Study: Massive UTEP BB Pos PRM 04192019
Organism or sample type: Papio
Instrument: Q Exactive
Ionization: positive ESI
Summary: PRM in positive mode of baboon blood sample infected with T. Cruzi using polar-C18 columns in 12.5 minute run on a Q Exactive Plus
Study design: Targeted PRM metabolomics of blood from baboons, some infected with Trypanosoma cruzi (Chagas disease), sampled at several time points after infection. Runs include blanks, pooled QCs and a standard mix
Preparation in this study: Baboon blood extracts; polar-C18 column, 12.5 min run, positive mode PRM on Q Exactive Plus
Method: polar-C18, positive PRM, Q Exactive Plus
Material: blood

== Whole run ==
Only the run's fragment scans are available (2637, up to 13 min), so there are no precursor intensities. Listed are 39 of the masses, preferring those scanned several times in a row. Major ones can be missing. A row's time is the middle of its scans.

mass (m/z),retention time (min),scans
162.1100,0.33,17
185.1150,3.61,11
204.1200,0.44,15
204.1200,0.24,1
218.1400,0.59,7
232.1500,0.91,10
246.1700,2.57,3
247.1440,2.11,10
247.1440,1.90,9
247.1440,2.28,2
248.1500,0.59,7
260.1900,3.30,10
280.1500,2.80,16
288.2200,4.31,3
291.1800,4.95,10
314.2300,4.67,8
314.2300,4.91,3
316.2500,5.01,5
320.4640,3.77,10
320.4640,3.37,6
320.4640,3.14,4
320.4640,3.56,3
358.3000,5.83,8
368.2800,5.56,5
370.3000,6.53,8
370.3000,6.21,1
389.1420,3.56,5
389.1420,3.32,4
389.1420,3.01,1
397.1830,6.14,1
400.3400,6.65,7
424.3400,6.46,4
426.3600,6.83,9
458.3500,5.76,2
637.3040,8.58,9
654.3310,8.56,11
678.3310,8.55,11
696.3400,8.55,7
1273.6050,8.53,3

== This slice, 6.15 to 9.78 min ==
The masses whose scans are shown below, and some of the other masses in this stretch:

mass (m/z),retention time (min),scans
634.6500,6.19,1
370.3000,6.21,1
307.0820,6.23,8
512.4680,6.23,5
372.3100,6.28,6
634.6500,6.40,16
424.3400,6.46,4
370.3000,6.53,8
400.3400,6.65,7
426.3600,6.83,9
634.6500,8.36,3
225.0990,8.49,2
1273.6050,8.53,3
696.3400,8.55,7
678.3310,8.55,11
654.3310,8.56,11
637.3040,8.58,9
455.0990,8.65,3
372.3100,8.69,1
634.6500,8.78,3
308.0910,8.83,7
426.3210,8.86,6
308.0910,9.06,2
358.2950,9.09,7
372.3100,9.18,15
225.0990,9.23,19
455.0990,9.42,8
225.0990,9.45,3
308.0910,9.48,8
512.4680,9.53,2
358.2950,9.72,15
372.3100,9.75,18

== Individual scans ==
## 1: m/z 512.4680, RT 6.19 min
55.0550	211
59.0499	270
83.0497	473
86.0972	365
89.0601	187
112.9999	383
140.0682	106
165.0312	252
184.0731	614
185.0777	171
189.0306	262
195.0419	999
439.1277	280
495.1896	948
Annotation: By mass alone: 89.0601 C4H9O2+, 86.0972 C5H12N+, 59.0499 C3H7O+, 55.0550 C4H7+. Possible markers: 89.0601 (polyethylene glycol unit).

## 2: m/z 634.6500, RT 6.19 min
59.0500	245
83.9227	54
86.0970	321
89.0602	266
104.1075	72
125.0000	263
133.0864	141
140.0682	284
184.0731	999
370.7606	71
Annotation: By mass alone: 104.1075 C5H14NO+, 89.0602 C4H9O2+, 86.0970 C5H12N+, 59.0500 C3H7O+. Possible markers: 89.0602 (polyethylene glycol unit).

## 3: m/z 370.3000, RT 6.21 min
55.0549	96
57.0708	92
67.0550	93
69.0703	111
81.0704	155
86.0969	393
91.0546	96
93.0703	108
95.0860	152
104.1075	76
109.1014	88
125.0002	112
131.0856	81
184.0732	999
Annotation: By mass alone: 95.0860 C7H11+, 93.0703 C7H9+, 86.0969 C5H12N+, 81.0704 C6H9+, 69.0703 C5H9+.

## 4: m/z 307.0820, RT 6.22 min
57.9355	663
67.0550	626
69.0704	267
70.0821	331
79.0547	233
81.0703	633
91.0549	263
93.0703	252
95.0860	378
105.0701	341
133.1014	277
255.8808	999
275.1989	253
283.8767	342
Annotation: Best ion formula, uncertain: C16H11N4O3+. This spectrum alone may not be enough to confirm it.

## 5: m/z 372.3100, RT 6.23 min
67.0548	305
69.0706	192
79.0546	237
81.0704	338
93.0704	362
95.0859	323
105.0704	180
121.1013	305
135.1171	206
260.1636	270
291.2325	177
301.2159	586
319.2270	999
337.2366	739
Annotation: Composition C21H42NO4+; not identified further. Confidence 0.92. Likely class: Fatty Acyls. This scan alone may not settle the call.

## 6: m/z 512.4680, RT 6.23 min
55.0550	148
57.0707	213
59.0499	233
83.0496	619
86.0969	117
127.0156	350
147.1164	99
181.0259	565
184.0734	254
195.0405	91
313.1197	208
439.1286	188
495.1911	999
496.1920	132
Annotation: By mass alone: 86.0969 C5H12N+, 59.0499 C3H7O+, 57.0707 C4H9+, 55.0550 C4H7+.

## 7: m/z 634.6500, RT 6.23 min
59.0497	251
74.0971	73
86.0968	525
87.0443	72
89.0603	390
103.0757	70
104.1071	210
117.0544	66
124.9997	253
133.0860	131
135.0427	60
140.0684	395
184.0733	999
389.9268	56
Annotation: By mass alone: 104.1071 C5H14NO+, 89.0603 C4H9O2+, 86.0968 C5H12N+, 74.0971 C4H12N+, 59.0497 C3H7O+. Possible markers: 104.1071 (choline), 89.0603 (polyethylene glycol unit).

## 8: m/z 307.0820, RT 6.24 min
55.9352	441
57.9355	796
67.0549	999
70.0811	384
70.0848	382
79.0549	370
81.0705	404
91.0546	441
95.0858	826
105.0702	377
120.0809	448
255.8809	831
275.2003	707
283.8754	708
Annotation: Best ion formula, uncertain: C16H11N4O3+. This spectrum alone may not be enough to confirm it.

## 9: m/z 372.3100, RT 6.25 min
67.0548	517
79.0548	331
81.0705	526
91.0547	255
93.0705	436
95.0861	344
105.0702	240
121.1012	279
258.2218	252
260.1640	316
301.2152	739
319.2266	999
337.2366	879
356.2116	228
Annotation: Composition C21H42NO4+; not identified further. Confidence 0.90. Likely class: Fatty Acyls. This scan alone may not settle the call.

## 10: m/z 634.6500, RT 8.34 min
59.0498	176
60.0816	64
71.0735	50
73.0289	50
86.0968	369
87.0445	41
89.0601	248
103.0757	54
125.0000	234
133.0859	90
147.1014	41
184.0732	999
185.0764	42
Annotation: By mass alone: 89.0601 C4H9O2+, 86.0968 C5H12N+, 73.0289 C3H5O2+, 60.0816 C3H10N+, 59.0498 C3H7O+. Possible markers: 89.0601 (polyethylene glycol unit).

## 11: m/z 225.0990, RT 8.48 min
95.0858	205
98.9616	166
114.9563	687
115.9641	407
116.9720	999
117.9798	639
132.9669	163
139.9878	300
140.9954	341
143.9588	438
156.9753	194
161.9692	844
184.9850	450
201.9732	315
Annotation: Likely inorganic or metal-containing ion. This scan alone may not settle the call. Confidence 0.78.

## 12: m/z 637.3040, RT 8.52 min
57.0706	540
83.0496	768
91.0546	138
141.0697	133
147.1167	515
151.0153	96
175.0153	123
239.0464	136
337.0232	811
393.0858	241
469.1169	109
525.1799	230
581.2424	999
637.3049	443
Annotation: Losses from the precursor: C4H8 to 581.2424. Assigned ions: 581.2424 C29H43O8P2+, 83.0496 C5H7O+, 57.0706 C4H9+. Best ion formula, uncertain: C33H51O8P2+. Confidence 0.66.

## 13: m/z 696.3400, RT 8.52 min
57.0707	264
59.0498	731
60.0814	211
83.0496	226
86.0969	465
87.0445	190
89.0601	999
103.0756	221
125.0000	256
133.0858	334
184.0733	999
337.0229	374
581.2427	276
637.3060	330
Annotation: By mass alone: 89.0601 C4H9O2+, 86.0969 C5H12N+, 60.0814 C3H10N+, 59.0498 C3H7O+, 57.0707 C4H9+. Possible markers: 89.0601 (polyethylene glycol unit). Formula candidates: C38H50NO11+ 0.13.

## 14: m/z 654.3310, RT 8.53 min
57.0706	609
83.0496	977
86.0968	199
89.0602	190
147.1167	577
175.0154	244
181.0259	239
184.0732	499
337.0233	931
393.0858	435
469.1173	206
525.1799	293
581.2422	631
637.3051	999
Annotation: Losses from the precursor: NH3 to 637.3051. Fragment formulas: 637.3051 C33H51O8P2+, 581.2422 C29H43O8P2+, 184.0732 C5H15NO4P+, 147.1167 C11H15+, 83.0496 C5H7O+, 57.0706 C4H9+. Best ion formula, uncertain: C33H54NO8P2+. Confidence 0.79.

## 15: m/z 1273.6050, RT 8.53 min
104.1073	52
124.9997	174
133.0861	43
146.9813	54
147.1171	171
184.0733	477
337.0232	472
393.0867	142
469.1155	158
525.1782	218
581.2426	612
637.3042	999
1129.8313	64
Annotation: The ion at 637.3042 would be the monomer if this is a proton-bound dimer. By mass alone: 147.1171 C11H15+, 104.1073 C5H14NO+.

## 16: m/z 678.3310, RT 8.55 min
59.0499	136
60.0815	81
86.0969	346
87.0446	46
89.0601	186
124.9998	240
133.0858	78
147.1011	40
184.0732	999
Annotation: By mass alone: 89.0601 C4H9O2+, 86.0969 C5H12N+, 60.0815 C3H10N+, 59.0499 C3H7O+. Possible markers: 89.0601 (polyethylene glycol unit).

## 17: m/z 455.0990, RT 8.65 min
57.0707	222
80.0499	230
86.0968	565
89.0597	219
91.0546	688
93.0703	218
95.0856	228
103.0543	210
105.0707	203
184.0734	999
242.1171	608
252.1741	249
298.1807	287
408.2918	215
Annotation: By mass alone: 95.0856 C7H11+, 91.0546 C7H7+, 86.0968 C5H12N+, 80.0499 C5H6N+, 57.0707 C4H9+. Possible markers: 91.0546 (benzyl or tropylium).

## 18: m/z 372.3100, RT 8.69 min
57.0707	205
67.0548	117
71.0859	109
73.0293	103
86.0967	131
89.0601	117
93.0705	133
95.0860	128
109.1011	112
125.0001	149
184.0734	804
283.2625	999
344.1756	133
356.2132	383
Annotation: By mass alone: 95.0860 C7H11+, 93.0705 C7H9+, 89.0601 C4H9O2+, 86.0967 C5H12N+, 57.0707 C4H9+.

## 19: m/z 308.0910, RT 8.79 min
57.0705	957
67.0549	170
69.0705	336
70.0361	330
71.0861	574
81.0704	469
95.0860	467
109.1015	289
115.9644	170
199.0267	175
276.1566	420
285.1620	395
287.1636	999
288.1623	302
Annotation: By mass alone: 95.0860 C7H11+, 81.0704 C6H9+, 71.0861 C5H11+, 69.0705 C5H9+, 57.0705 C4H9+.

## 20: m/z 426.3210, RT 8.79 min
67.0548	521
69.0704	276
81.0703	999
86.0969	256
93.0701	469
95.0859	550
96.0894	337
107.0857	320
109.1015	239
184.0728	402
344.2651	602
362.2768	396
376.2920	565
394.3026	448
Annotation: By mass alone: 107.0857 C8H11+, 95.0859 C7H11+, 93.0701 C7H9+, 81.0703 C6H9+, 67.0548 C5H7+.

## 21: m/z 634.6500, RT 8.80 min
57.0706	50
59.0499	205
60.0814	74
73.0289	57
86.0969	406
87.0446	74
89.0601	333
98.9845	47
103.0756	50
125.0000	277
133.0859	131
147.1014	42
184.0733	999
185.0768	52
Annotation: By mass alone: 89.0601 C4H9O2+, 87.0446 C4H7O2+, 86.0969 C5H12N+, 60.0814 C3H10N+, 59.0499 C3H7O+. Possible markers: 89.0601 (polyethylene glycol unit).

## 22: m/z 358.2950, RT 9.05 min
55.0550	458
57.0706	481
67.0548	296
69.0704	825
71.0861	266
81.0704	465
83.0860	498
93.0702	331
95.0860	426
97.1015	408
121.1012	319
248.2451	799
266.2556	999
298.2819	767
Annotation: Composition C20H40NO4+; not identified further. This scan alone may not settle the call. Confidence 0.92.

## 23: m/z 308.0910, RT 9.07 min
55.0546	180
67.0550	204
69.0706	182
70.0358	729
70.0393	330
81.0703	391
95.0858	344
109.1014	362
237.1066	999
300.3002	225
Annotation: Best ion formula, uncertain: C18H14NO4+. This scan alone may not settle the call.

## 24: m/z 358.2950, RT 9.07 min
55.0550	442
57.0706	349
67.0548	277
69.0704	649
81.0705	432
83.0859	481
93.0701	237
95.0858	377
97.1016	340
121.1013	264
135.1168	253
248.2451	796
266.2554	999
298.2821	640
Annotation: Composition C20H40NO4+; not identified further. This scan alone may not settle the call. Confidence 0.92.

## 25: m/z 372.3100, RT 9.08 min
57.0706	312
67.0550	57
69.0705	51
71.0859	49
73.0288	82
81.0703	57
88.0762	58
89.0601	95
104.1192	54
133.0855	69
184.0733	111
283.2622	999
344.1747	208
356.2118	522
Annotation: Best ion formula, uncertain: C21H42NO4+. This scan alone may not settle the call. Confidence 0.70.

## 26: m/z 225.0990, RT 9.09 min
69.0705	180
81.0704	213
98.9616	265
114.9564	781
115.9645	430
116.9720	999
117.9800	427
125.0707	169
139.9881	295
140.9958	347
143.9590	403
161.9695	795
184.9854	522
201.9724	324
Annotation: Likely inorganic or metal-containing ion. This scan alone may not settle the call. Confidence 0.78.

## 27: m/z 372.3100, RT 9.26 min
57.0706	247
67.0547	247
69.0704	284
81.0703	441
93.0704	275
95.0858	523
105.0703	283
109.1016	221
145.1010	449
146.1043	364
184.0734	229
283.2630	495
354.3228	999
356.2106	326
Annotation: Fragments: 283.2630 C18H35O2+, 95.0858 C7H11+. Best ion formula, uncertain: C21H42NO4+. Confidence 0.78.

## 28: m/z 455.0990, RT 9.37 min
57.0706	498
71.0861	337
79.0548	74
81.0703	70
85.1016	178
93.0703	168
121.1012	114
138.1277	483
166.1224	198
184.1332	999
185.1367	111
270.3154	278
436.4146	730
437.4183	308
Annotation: By mass alone: 93.0703 C7H9+, 85.1016 C6H13+, 79.0548 C6H7+, 71.0861 C5H11+, 57.0706 C4H9+.

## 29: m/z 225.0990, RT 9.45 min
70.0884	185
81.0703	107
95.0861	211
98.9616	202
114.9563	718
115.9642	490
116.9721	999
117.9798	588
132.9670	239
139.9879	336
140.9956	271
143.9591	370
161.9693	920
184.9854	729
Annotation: Likely inorganic or metal-containing ion. This scan alone may not settle the call. Confidence 0.78.

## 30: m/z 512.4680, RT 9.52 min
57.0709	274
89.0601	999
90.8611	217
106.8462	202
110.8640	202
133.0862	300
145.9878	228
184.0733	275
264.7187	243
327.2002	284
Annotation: Best ion formula, uncertain: C31H62NO4+.

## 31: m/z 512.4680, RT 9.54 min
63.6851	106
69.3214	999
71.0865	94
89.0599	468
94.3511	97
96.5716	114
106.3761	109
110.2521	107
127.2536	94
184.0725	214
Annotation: Best ion formula, uncertain: C31H62NO4+. This scan alone may not settle the call. Much of the strong signal is not assigned to this ion.

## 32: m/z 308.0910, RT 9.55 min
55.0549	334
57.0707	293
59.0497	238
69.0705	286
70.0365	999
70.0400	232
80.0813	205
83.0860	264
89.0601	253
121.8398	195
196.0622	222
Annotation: Best ion formula, uncertain: C18H14NO4+. This scan alone may not settle the call.

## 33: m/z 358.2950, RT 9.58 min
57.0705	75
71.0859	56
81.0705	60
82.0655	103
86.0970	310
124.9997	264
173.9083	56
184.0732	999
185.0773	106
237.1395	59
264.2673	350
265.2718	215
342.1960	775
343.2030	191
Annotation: By mass alone: 86.0970 C5H12N+, 82.0655 C5H8N+, 81.0705 C6H9+, 71.0859 C5H11+, 57.0705 C4H9+.

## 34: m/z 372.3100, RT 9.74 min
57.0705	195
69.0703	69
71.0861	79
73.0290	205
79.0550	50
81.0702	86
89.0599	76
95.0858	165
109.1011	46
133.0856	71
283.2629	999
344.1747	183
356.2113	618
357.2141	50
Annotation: Fragments: 283.2629 C18H35O2+, 73.0290 C3H5O2+, 57.0705 C4H9+. Best ion formula, uncertain: C21H42NO4+. Confidence 0.63.

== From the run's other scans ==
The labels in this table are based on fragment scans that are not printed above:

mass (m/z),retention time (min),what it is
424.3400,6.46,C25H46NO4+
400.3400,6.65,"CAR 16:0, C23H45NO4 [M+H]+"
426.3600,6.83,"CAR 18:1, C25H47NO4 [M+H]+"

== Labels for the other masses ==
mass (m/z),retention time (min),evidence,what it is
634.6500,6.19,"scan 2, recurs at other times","unassigned (perhaps background, or a peak's tail)"
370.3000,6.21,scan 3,unassigned
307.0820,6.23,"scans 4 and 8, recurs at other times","tentatively C16H11N4O3+ (perhaps background, or a peak's tail)"
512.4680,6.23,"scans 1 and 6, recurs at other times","unassigned (perhaps background, or a peak's tail)"
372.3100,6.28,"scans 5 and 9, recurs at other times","probably C21H42NO4+ (perhaps background, or a peak's tail)"
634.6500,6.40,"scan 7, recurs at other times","unassigned (perhaps background, or a peak's tail)"
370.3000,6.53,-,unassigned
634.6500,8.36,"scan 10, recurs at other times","unassigned (perhaps background, or a peak's tail)"
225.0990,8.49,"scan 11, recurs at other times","probably an inorganic or metal-containing ion (perhaps background, or a peak's tail)"
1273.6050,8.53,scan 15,unassigned
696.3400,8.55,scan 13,unassigned
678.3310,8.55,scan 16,unassigned
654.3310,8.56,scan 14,tentatively C33H54NO8P2+
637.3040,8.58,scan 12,tentatively C33H51O8P2+
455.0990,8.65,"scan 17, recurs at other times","unassigned (perhaps background, or a peak's tail)"
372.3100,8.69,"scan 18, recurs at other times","unassigned (perhaps background, or a peak's tail)"
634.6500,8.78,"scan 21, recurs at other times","unassigned (perhaps background, or a peak's tail)"
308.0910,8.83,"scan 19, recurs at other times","unassigned (perhaps background, or a peak's tail)"
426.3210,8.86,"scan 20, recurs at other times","unassigned (perhaps background, or a peak's tail)"
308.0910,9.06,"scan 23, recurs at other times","tentatively C18H14NO4+ (perhaps background, or a peak's tail)"
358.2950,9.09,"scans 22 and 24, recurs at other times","probably C20H40NO4+ (perhaps background, or a peak's tail)"
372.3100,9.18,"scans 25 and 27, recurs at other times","tentatively C21H42NO4+ (perhaps background, or a peak's tail)"
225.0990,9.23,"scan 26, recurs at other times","probably an inorganic or metal-containing ion (perhaps background, or a peak's tail)"
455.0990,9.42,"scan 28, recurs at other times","unassigned (perhaps background, or a peak's tail)"
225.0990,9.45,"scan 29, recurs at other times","probably an inorganic or metal-containing ion (perhaps background, or a peak's tail)"
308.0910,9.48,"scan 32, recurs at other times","tentatively C18H14NO4+ (perhaps background, or a peak's tail)"
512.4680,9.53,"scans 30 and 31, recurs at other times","tentatively C31H62NO4+ (perhaps background, or a peak's tail)"
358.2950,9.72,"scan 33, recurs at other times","unassigned (perhaps background, or a peak's tail)"
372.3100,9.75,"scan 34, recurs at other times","tentatively C21H42NO4+ (perhaps background, or a peak's tail)"